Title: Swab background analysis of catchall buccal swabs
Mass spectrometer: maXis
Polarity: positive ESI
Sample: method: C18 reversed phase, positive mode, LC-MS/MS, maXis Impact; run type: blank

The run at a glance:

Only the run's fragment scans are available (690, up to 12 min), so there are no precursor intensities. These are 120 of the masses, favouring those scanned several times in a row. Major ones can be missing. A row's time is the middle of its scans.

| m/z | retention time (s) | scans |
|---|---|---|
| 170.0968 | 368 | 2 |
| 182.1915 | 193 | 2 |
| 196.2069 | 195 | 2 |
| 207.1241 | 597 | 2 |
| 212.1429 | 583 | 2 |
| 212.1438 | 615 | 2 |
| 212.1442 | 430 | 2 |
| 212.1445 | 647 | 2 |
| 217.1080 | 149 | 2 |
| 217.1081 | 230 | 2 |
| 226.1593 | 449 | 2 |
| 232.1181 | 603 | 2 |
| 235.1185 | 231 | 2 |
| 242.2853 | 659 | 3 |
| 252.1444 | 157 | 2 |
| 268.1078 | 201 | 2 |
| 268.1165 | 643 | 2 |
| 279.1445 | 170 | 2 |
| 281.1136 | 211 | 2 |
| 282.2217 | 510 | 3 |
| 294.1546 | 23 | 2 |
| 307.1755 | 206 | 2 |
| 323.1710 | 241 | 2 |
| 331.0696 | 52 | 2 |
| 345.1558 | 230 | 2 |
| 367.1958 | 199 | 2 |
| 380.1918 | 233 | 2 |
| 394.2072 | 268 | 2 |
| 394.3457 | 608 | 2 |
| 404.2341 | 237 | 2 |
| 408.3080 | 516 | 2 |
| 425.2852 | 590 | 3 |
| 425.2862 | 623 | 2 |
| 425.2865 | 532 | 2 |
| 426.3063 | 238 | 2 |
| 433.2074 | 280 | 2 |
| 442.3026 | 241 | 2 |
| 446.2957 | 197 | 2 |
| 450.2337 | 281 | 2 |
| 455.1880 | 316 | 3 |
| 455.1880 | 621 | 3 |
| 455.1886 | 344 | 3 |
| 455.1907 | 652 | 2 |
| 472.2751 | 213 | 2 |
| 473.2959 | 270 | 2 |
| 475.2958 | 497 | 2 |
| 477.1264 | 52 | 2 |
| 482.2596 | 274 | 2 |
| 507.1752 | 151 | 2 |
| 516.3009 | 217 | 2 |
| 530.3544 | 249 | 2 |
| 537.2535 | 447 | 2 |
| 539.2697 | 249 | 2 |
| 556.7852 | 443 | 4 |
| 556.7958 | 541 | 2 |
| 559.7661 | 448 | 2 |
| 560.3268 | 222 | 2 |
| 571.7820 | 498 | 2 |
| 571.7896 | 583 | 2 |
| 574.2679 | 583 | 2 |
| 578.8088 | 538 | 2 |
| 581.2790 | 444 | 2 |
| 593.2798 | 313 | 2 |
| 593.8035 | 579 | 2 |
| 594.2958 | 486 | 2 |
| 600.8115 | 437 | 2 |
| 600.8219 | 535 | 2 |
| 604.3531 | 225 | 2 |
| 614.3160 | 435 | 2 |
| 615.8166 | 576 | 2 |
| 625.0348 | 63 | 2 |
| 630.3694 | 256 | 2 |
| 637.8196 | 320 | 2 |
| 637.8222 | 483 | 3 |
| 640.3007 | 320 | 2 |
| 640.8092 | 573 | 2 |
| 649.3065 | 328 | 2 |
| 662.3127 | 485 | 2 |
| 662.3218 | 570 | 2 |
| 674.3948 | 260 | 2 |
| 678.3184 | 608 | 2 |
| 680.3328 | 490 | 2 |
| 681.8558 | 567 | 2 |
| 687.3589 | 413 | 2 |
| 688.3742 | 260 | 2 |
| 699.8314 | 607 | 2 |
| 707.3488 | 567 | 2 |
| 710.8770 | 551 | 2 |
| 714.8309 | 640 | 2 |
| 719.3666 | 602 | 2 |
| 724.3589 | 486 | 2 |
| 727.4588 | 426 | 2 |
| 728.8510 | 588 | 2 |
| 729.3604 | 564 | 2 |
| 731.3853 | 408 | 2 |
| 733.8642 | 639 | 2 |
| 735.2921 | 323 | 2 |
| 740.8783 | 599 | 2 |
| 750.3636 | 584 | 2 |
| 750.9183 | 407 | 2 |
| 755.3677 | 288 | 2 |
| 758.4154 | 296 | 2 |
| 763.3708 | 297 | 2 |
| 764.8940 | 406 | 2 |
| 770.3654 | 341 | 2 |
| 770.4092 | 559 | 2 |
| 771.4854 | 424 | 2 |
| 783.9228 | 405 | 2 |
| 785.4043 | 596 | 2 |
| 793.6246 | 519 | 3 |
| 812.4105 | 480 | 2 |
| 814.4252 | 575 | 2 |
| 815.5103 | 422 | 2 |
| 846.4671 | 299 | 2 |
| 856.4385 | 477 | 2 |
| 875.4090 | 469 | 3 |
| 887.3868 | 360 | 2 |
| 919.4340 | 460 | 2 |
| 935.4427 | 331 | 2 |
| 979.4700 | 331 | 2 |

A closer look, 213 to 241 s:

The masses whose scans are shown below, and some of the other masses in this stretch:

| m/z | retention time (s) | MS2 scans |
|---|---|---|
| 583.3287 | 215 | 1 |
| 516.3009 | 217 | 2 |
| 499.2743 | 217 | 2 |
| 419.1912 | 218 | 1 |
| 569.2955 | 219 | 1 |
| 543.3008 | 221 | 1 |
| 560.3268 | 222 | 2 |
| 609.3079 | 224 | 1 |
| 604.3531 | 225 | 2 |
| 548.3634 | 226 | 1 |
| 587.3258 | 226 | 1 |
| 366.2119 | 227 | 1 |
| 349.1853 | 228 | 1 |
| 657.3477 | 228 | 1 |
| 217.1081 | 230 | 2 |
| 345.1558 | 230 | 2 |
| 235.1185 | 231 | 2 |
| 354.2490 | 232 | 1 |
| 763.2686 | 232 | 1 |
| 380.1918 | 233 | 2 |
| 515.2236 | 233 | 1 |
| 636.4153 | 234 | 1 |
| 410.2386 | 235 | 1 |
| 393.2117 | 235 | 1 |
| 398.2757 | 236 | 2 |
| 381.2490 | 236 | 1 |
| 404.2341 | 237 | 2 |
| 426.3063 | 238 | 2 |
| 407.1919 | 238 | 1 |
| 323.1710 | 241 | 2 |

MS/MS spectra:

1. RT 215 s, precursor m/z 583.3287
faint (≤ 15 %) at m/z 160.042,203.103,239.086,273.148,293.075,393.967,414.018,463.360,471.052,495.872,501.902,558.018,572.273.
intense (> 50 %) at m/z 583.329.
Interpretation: Tentative composition C25H52NaO13+. This ion alone may not settle the call.

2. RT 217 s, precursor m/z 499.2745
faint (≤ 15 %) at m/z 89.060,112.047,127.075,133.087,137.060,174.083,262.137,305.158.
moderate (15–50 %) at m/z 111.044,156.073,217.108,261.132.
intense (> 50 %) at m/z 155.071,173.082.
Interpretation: [M+H]+ of C22H42O12; a weak lead is O=C(O)CCCCC(=O)OCCOCCOCCOCCOCCOCCOCCOCCO or something close to it.
Assigned peaks:
m/z 89.060 C4H9O2+
m/z 111.044 C6H7O2+
m/z 127.075 C7H11O2+
m/z 133.087 C6H13O3+
m/z 137.060 C8H9O2+
m/z 155.071 C8H11O3+
m/z 173.082 C8H13O4+
m/z 217.108 C10H17O5+
m/z 261.132 C12H21O6+
m/z 305.158 C14H25O7+
Ranked candidates for C22H42O12 [M+H]+:
O=C(O)CCCCC(=O)OCCOCCOCCOCCOCCOCCOCCOCCO (40%)
O=C(CCCCC(=O)OCCOCCOCCOCCO)OCCOCCOCCOCCO (4%)
something else (56%)

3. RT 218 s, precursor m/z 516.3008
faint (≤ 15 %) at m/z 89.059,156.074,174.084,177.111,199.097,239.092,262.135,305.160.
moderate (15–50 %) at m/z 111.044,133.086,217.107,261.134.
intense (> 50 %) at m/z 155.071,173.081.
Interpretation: Elutes with scan 2, and together they fit one molecule, C22H42O12, as [M+H]+ there and [M+NH4]+ here. So this ion is probably C22H46NO12+.
Assigned peaks:
m/z 89.059 C4H9O2+
m/z 111.044 C6H7O2+
m/z 133.086 C6H13O3+
m/z 155.071 C8H11O3+
m/z 173.081 C8H13O4+
m/z 177.111 C8H17O4+
m/z 199.097 C10H15O4+
m/z 217.107 C10H17O5+
m/z 239.092 C12H15O5+
m/z 261.134 C12H21O6+

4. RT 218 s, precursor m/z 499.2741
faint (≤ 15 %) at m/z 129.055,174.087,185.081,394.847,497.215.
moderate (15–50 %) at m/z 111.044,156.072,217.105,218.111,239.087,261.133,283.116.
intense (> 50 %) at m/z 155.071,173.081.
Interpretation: Ion formula C22H43O12+; adduct and structure open. This ion alone may not settle the call.
Assigned peaks:
m/z 111.044 C6H7O2+
m/z 129.055 C6H9O3+
m/z 155.071 C8H11O3+
m/z 173.081 C8H13O4+
m/z 185.081 C9H13O4+
m/z 217.105 C10H17O5+
m/z 239.087 C19H11+
m/z 261.133 C12H21O6+

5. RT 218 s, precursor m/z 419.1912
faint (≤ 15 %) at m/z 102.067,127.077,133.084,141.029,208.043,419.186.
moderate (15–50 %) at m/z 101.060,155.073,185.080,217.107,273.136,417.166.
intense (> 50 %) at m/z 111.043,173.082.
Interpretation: Losses from the precursor: C6H10O4 to 273.136. By mass alone: 127.077 C7H11O2+.

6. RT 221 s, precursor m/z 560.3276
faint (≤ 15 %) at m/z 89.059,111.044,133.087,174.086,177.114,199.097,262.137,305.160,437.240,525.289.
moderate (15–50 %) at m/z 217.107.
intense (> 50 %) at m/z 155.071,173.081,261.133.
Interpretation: [M+NH4]+ of C24H46O13; a weak lead is O=C(O)CCCCC(=O)OCCOCCOCCOCCOCCOCCOCCOCCOCCO or something close to it.
Assigned peaks:
m/z 89.059 C4H9O2+
m/z 111.044 C6H7O2+
m/z 133.087 C6H13O3+
m/z 155.071 C8H11O3+
m/z 173.081 C8H13O4+
m/z 177.114 C8H17O4+
m/z 199.097 C10H15O4+
m/z 217.107 C10H17O5+
m/z 261.133 C12H21O6+
m/z 305.160 C14H25O7+
m/z 525.289 C24H45O12+ loss of H2O + NH3
Ranked candidates for C24H46O13 [M+NH4]+:
O=C(O)CCCCC(=O)OCCOCCOCCOCCOCCOCCOCCOCCOCCO (41%)
something else (59%)

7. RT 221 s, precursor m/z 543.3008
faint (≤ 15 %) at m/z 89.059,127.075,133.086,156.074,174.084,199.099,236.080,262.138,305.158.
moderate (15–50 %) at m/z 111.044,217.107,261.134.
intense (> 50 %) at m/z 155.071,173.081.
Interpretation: Elutes with scan 6, and together they fit one molecule, C24H46O13, as [M+NH4]+ there and [M+H]+ here. Tentatively O=C(O)CCCCC(=O)OCCOCCOCCOCCOCCOCCOCCOCCOCCO (C24H46O13, [M+H]+). Class: Hydroxy acids and derivatives.
Assigned peaks:
m/z 89.059 C4H9O2+
m/z 111.044 C6H7O2+
m/z 127.075 C7H11O2+
m/z 133.086 C6H13O3+
m/z 155.071 C8H11O3+
m/z 173.081 C8H13O4+
m/z 199.099 C10H15O4+
m/z 217.107 C10H17O5+
m/z 261.134 C12H21O6+
m/z 305.158 C14H25O7+
Ranked candidates for C24H46O13 [M+H]+:
O=C(O)CCCCC(=O)OCCOCCOCCOCCOCCOCCOCCOCCOCCO (51%)
something else (49%)

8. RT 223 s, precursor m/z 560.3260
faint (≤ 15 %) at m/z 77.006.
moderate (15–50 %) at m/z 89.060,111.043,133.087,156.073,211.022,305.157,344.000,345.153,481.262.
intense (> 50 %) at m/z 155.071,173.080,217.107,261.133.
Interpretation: Ion formula C24H50NO13+; adduct and structure open. This ion alone may not settle the call.
Assigned peaks:
m/z 89.060 C4H9O2+
m/z 111.043 C6H7O2+
m/z 133.087 C6H13O3+
m/z 155.071 C8H11O3+
m/z 173.080 C8H13O4+
m/z 211.022 C9H7O6+
m/z 217.107 C10H17O5+
m/z 261.133 C12H21O6+
m/z 481.262 C22H41O11+

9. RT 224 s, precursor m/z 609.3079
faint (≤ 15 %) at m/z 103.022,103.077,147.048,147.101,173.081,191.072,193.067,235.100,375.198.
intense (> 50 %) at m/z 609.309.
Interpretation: C26H50NaO14+; most likely C26H50O14 as [M+Na]+. No structure assigned. This ion alone may not settle the call.
Assigned peaks:
m/z 103.077 C5H11O2+
m/z 147.101 C7H15O3+
m/z 173.081 C8H13O4+
m/z 191.072 C11H11O3+
m/z 193.067 C14H9O+
m/z 609.309 C26H50NaO14+ precursor

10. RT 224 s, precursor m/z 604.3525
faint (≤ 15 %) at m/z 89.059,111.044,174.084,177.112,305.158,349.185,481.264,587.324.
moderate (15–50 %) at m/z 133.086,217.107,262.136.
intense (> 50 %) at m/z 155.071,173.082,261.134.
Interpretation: Appears at about the same time as scan 9, and together they fit one molecule, C26H50O14, as [M+Na]+ there and [M+NH4]+ here. [M+NH4]+ of C26H50O14; a weak lead is O=C(O)CCCCC(=O)OCCOCCOCCOCCOCCOCCOCCOCCOCCOCCO or something close to it.
Assigned peaks:
m/z 89.059 C4H9O2+
m/z 111.044 C6H7O2+
m/z 133.086 C6H13O3+
m/z 155.071 C8H11O3+
m/z 173.082 C8H13O4+
m/z 177.112 C8H17O4+
m/z 217.107 C10H17O5+
m/z 261.134 C12H21O6+
m/z 305.158 C14H25O7+
m/z 587.324 C26H51O14+ loss of NH3
Ranked candidates for C26H50O14 [M+NH4]+:
O=C(O)CCCCC(=O)OCCOCCOCCOCCOCCOCCOCCOCCOCCOCCO (43%)
something else (57%)

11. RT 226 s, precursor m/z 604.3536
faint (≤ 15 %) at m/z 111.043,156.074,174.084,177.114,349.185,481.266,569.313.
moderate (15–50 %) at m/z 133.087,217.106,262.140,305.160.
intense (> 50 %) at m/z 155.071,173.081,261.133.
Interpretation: Elutes with scan 9, and together they fit one molecule, C26H50O14, as [M+Na]+ there and [M+NH4]+ here. [M+NH4]+ of C26H50O14; a weak lead is O=C(O)CCCCC(=O)OCCOCCOCCOCCOCCOCCOCCOCCOCCOCCO or something close to it.
Assigned peaks:
m/z 111.043 C6H7O2+
m/z 133.087 C6H13O3+
m/z 155.071 C8H11O3+
m/z 173.081 C8H13O4+
m/z 177.114 C8H17O4+
m/z 217.106 C10H17O5+
m/z 261.133 C12H21O6+
m/z 305.160 C14H25O7+
m/z 569.313 C26H49O13+ loss of H2O + NH3
Ranked candidates for C26H50O14 [M+NH4]+:
O=C(O)CCCCC(=O)OCCOCCOCCOCCOCCOCCOCCOCCOCCOCCO (43%)
something else (57%)

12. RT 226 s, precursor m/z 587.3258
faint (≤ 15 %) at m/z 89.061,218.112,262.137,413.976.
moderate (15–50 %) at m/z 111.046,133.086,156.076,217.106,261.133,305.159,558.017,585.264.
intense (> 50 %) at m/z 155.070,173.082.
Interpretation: Appears at about the same time as scan 10, and the two masses fit one molecule, C26H50O14, as [M+NH4]+ there and [M+H]+ here. The ion is then C26H51O14+.
Assigned peaks:
m/z 89.061 C4H9O2+
m/z 111.046 C6H7O2+
m/z 133.086 C6H13O3+
m/z 155.070 C8H11O3+
m/z 173.082 C8H13O4+
m/z 217.106 C10H17O5+
m/z 261.133 C12H21O6+
m/z 305.159 C14H25O7+
Ranked candidates for C26H50O14 [M+H]+:
O=C(O)CCCCC(=O)OCCOCCOCCOCCOCCOCCOCCOCCOCCOCCO (29%)
something else (71%)

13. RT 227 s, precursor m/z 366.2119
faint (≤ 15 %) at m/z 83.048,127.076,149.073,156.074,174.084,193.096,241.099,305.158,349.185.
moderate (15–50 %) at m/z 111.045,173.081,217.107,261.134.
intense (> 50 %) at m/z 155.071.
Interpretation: C16H32NO8+; most likely C16H28O8 as [M+NH4]+. No structure assigned.
Assigned peaks:
m/z 83.048 C5H7O+
m/z 111.045 C6H7O2+
m/z 127.076 C7H11O2+
m/z 155.071 C8H11O3+
m/z 173.081 C8H13O4+
m/z 217.107 C10H17O5+
m/z 261.134 C12H21O6+
m/z 305.158 C14H25O7+ loss of C2H7NO
m/z 349.185 C16H29O8+ loss of NH3

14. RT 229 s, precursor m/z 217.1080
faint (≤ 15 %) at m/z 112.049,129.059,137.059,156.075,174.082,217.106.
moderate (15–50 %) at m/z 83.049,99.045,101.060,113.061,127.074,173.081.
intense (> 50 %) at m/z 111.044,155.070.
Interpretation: Tentative composition C10H17O5+.
Assigned peaks:
m/z 83.049 C5H7O+
m/z 99.045 C5H7O2+
m/z 101.060 C5H9O2+
m/z 111.044 C6H7O2+
m/z 113.061 C6H9O2+
m/z 127.074 C7H11O2+ loss of C3H6O3
m/z 137.059 C8H9O2+
m/z 155.070 C8H11O3+ loss of C2H6O2
m/z 173.081 C8H13O4+ loss of C2H4O
m/z 217.106 C10H17O5+ precursor

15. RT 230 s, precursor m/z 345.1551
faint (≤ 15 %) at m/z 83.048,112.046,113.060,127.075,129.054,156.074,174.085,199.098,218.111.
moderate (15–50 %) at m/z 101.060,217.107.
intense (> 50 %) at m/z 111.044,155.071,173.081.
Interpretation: Tentative composition C16H25O8+.
Assigned peaks:
m/z 83.048 C5H7O+
m/z 101.060 C5H9O2+
m/z 111.044 C6H7O2+
m/z 113.060 C6H9O2+
m/z 127.075 C7H11O2+
m/z 129.054 C6H9O3+
m/z 155.071 C8H11O3+
m/z 173.081 C8H13O4+
m/z 199.098 C10H15O4+
m/z 217.107 C10H17O5+

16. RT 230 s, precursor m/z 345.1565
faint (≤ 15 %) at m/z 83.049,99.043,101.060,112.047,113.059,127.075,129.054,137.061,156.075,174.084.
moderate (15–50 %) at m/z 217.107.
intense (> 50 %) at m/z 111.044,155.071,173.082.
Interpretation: Tentative composition C16H25O8+.
Assigned peaks:
m/z 83.049 C5H7O+
m/z 101.060 C5H9O2+
m/z 111.044 C6H7O2+
m/z 113.059 C6H9O2+
m/z 127.075 C7H11O2+
m/z 129.054 C6H9O3+
m/z 155.071 C8H11O3+
m/z 173.082 C8H13O4+
m/z 217.107 C10H17O5+

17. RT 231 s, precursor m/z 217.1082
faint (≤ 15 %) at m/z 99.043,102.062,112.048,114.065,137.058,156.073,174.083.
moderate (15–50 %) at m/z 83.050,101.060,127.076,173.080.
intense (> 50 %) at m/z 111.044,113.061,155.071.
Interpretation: [M+H]+ of C10H16O5; a weak lead is Lactone G (AA-DEG), O=C1CCCCC(=O)OCCOCCO1 or something close to it.
Assigned peaks:
m/z 83.050 C5H7O+
m/z 99.043 C5H7O2+
m/z 101.060 C5H9O2+
m/z 111.044 C6H7O2+
m/z 113.061 C6H9O2+
m/z 127.076 C7H11O2+ loss of C3H6O3
m/z 137.058 C8H9O2+
m/z 155.071 C8H11O3+ loss of C2H6O2
m/z 173.080 C8H13O4+ loss of C2H4O
Ranked candidates:
Lactone G (AA-DEG), O=C1CCCCC(=O)OCCOCCO1 as [M+H]+ (16%)
bis(2-hydroxyethyl) hexanedioate, O=C(CCCCC(=O)OCCO)OCCO as [M+H-H2O]+ (16%)
something else (68%)

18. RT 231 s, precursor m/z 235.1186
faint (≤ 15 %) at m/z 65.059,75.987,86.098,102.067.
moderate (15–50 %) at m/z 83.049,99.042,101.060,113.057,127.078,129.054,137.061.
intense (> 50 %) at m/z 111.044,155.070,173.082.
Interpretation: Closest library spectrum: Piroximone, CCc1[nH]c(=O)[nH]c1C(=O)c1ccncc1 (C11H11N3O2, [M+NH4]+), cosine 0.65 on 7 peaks; too weak to name it. Ranked ion formulas (unconfirmed): C11H15N4O2+, score 0.32. By mass alone: 86.098 C5H12N+.

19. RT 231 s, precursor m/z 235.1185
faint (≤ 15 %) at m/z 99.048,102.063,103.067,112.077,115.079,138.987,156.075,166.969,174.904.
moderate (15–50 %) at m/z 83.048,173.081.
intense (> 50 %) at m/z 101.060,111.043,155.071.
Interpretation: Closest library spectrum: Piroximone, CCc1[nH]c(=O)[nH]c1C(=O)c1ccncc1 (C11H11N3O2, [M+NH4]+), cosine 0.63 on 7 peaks; too weak to name it. Ranked ion formulas (unconfirmed): C10H19O6+, score 0.67; C11H15N4O2+, score 0.32. Top candidate: [M+H]+ of C10H18O6. Under C10H19O6+: fragment formulas: 173.081 C8H13O4+, 155.071 C8H11O3+, 111.043 C6H7O2+, 101.060 C5H9O2+, 83.048 C5H7O+.

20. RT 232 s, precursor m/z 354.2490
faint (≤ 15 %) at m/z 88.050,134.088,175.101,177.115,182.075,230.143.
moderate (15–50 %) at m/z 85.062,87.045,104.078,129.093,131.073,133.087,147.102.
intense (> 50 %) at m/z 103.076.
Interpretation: C16H36NO7+; most likely C16H32O7 as [M+NH4]+. No structure assigned. Class: Organooxygen compounds. This scan alone may not settle the call.
Assigned peaks:
m/z 87.045 C4H7O2+
m/z 103.076 C5H11O2+
m/z 133.087 C6H13O3+
m/z 147.102 C7H15O3+

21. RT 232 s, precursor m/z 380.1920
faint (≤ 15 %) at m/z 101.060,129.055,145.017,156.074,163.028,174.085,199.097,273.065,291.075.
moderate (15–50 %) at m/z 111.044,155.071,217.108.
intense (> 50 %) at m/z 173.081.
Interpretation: Likely O=C(O)CCCCC(=O)OCCOCCOC(=O)CCCCC(=O)O (C16H26O9, [M+NH4]+). Class: Carboxylic acids and derivatives.
Assigned peaks:
m/z 101.060 C5H9O2+
m/z 111.044 C6H7O2+
m/z 129.055 C6H9O3+
m/z 155.071 C8H11O3+
m/z 173.081 C8H13O4+
m/z 217.108 C10H17O5+
Ranked candidates for C16H26O9 [M+NH4]+:
O=C(O)CCCCC(=O)OCCOCCOC(=O)CCCCC(=O)O (77%)
something else (23%)

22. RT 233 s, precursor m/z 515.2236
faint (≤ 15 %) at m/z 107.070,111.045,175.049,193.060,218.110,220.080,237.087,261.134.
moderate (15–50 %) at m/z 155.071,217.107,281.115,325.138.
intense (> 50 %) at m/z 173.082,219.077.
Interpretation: No confident match or formula.

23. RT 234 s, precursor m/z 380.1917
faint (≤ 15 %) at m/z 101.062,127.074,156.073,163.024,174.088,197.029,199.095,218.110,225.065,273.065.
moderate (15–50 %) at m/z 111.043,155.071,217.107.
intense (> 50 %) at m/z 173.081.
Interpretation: Likely O=C(O)CCCCC(=O)OCCOCCOC(=O)CCCCC(=O)O (C16H26O9, [M+NH4]+). Class: Carboxylic acids and derivatives.
Assigned peaks:
m/z 111.043 C6H7O2+
m/z 127.074 C7H11O2+
m/z 155.071 C8H11O3+
m/z 163.024 C5H7O6+
m/z 173.081 C8H13O4+
m/z 217.107 C10H17O5+
Ranked candidates for C16H26O9 [M+NH4]+:
O=C(O)CCCCC(=O)OCCOCCOC(=O)CCCCC(=O)O (75%)
something else (25%)

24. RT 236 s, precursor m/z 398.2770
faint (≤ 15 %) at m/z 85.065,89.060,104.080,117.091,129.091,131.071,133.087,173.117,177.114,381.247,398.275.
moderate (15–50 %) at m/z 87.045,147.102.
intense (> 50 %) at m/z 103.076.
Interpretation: Tentatively C=CCOCCOCCOCCOCCOCCOCCOCCOC (C18H36O8, [M+NH4]+). Class: Organooxygen compounds.
Assigned peaks:
m/z 85.065 C5H9O+
m/z 87.045 C4H7O2+
m/z 89.060 C4H9O2+
m/z 103.076 C5H11O2+
m/z 117.091 C6H13O2+
m/z 129.091 C7H13O2+
m/z 133.087 C6H13O3+
m/z 147.102 C7H15O3+
m/z 398.275 C18H40NO8+ precursor
Ranked candidates for C18H36O8 [M+NH4]+:
C=CCOCCOCCOCCOCCOCCOCCOCCOC (68%)
something else (32%)

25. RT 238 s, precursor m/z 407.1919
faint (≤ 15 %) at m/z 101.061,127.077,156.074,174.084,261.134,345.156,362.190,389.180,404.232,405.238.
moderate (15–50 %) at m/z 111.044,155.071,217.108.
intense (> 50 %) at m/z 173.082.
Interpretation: C18H31O10+; most likely C18H30O10 as [M+H]+. No structure assigned. Class: Carboxylic acids and derivatives.
Assigned peaks:
m/z 101.061 C5H9O2+
m/z 111.044 C6H7O2+
m/z 155.071 C8H11O3+
m/z 173.082 C8H13O4+
m/z 217.108 C10H17O5+
m/z 261.134 C12H21O6+
m/z 389.180 C18H29O9+ loss of H2O

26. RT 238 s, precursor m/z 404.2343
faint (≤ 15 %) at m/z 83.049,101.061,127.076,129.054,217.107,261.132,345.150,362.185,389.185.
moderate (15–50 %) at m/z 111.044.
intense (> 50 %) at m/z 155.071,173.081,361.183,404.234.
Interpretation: Ion formula C25H30N3O2+; adduct and structure open. This scan alone may not settle the call.
Assigned peaks:
m/z 83.049 C5H7O+
m/z 101.061 C5H9O2+
m/z 111.044 C6H7O2+
m/z 127.076 C7H11O2+
m/z 404.234 C25H30N3O2+ precursor

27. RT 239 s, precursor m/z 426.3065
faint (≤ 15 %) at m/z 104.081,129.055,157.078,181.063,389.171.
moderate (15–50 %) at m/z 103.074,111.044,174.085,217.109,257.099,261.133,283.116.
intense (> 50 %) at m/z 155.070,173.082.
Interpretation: By mass alone: 104.081 C3H10N3O+.

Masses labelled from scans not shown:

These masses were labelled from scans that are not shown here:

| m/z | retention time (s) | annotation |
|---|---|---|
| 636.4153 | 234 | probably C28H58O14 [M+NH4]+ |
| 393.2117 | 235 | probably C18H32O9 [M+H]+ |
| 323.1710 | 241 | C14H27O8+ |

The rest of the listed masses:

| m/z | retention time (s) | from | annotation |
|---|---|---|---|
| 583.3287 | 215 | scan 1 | tentatively C25H52NaO13+ |
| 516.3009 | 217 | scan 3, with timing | probably [M+NH4]+ of the molecule that gives 499.2743 (tentatively O=C(O)CCCCC(=O)OCCOCCOCCOCCOCCOCCOCCOCCO or an isomer), usually a lab contaminant |
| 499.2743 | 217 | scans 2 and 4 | tentatively O=C(O)CCCCC(=O)OCCOCCOCCOCCOCCOCCOCCOCCO or an isomer, C22H42O12 [M+H]+, usually a lab contaminant |
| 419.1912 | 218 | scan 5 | no label |
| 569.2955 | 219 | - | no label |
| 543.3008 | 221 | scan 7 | tentatively O=C(O)CCCCC(=O)OCCOCCOCCOCCOCCOCCOCCOCCOCCO, C24H46O13 [M+H]+, usually a lab contaminant |
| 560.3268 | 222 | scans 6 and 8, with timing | probably [M+NH4]+ of the molecule that gives 543.3008 (tentatively O=C(O)CCCCC(=O)OCCOCCOCCOCCOCCOCCOCCOCCOCCO), usually a lab contaminant |
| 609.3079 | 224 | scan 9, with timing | probably [M+Na]+ of the molecule that gives 604.3531 (C26H50O14), usually a lab contaminant |
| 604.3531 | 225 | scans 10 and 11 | tentatively O=C(O)CCCCC(=O)OCCOCCOCCOCCOCCOCCOCCOCCOCCOCCO or an isomer, C26H50O14 [M+NH4]+, usually a lab contaminant |
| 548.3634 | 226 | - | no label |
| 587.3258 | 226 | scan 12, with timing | probably [M+H]+ of the molecule that gives 604.3531 (C26H50O14), usually a lab contaminant |
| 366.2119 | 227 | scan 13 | probably C16H28O8 [M+NH4]+ |
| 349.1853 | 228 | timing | probably [M+H]+ of the molecule that gives 366.2119 (C16H28O8) |
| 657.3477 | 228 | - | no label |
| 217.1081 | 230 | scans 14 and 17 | tentatively Lactone G (AA-DEG) or an isomer, C10H16O5 [M+H]+, usually a lab contaminant |
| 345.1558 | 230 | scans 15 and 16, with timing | probably [M+H-H2O]+ of the molecule that gives 380.1918 (likely O=C(O)CCCCC(=O)OCCOCCOC(=O)CCCCC(=O)O), usually a lab contaminant |
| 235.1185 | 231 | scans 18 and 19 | no label |
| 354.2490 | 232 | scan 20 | probably C16H32O7 [M+NH4]+, in a PEG-type series, so probably a contaminant |
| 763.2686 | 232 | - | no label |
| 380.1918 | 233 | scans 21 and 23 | likely O=C(O)CCCCC(=O)OCCOCCOC(=O)CCCCC(=O)O, C16H26O9 [M+NH4]+, usually a lab contaminant |
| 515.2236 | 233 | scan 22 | no label |
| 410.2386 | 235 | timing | probably [M+NH4]+ of the molecule that gives 393.2117 (C18H32O9) |
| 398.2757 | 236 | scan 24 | tentatively C=CCOCCOCCOCCOCCOCCOCCOCCOC, C18H36O8 [M+NH4]+, usually a lab contaminant |
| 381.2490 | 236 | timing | probably [M+H]+ of the molecule that gives 398.2757 (tentatively C=CCOCCOCCOCCOCCOCCOCCOCCOC), usually a lab contaminant |
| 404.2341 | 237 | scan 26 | probably C25H30N3O2+ |
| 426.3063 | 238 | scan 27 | no label |
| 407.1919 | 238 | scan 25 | probably C18H30O10 [M+H]+ |

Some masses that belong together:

- At 217 s, 2 masses probably come from one molecule, tentatively O=C(O)CCCCC(=O)OCCOCCOCCOCCOCCOCCOCCOCCO or an isomer (C22H42O12), usually a lab contaminant: 499.2743 [M+H]+ and 516.3009 [M+NH4]+.
- At 221 s, 2 masses probably come from one molecule, tentatively O=C(O)CCCCC(=O)OCCOCCOCCOCCOCCOCCOCCOCCOCCO (C24H46O13), usually a lab contaminant: 543.3008 [M+H]+ and 560.3268 [M+NH4]+.
- At 225 s, 3 masses probably come from one molecule, tentatively O=C(O)CCCCC(=O)OCCOCCOCCOCCOCCOCCOCCOCCOCCOCCO or an isomer (C26H50O14), usually a lab contaminant: 604.3531 [M+NH4]+, 587.3258 [M+H]+ and 609.3079 [M+Na]+.
- At 227 s, 2 masses probably come from one molecule, C16H28O8: 366.2119 [M+NH4]+ and 349.1853 [M+H]+.
- At 233 s, 2 masses probably come from one molecule, likely O=C(O)CCCCC(=O)OCCOCCOC(=O)CCCCC(=O)O (C16H26O9), usually a lab contaminant: 380.1918 [M+NH4]+ and 345.1558 [M+H-H2O]+.
- At 235 s, 2 masses probably come from one molecule, C18H32O9: 393.2117 [M+H]+ and 410.2386 [M+NH4]+.
- At 236 s, 2 masses probably come from one molecule, tentatively C=CCOCCOCCOCCOCCOCCOCCOCCOC (C18H36O8), usually a lab contaminant: 398.2757 [M+NH4]+ and 381.2490 [M+H]+.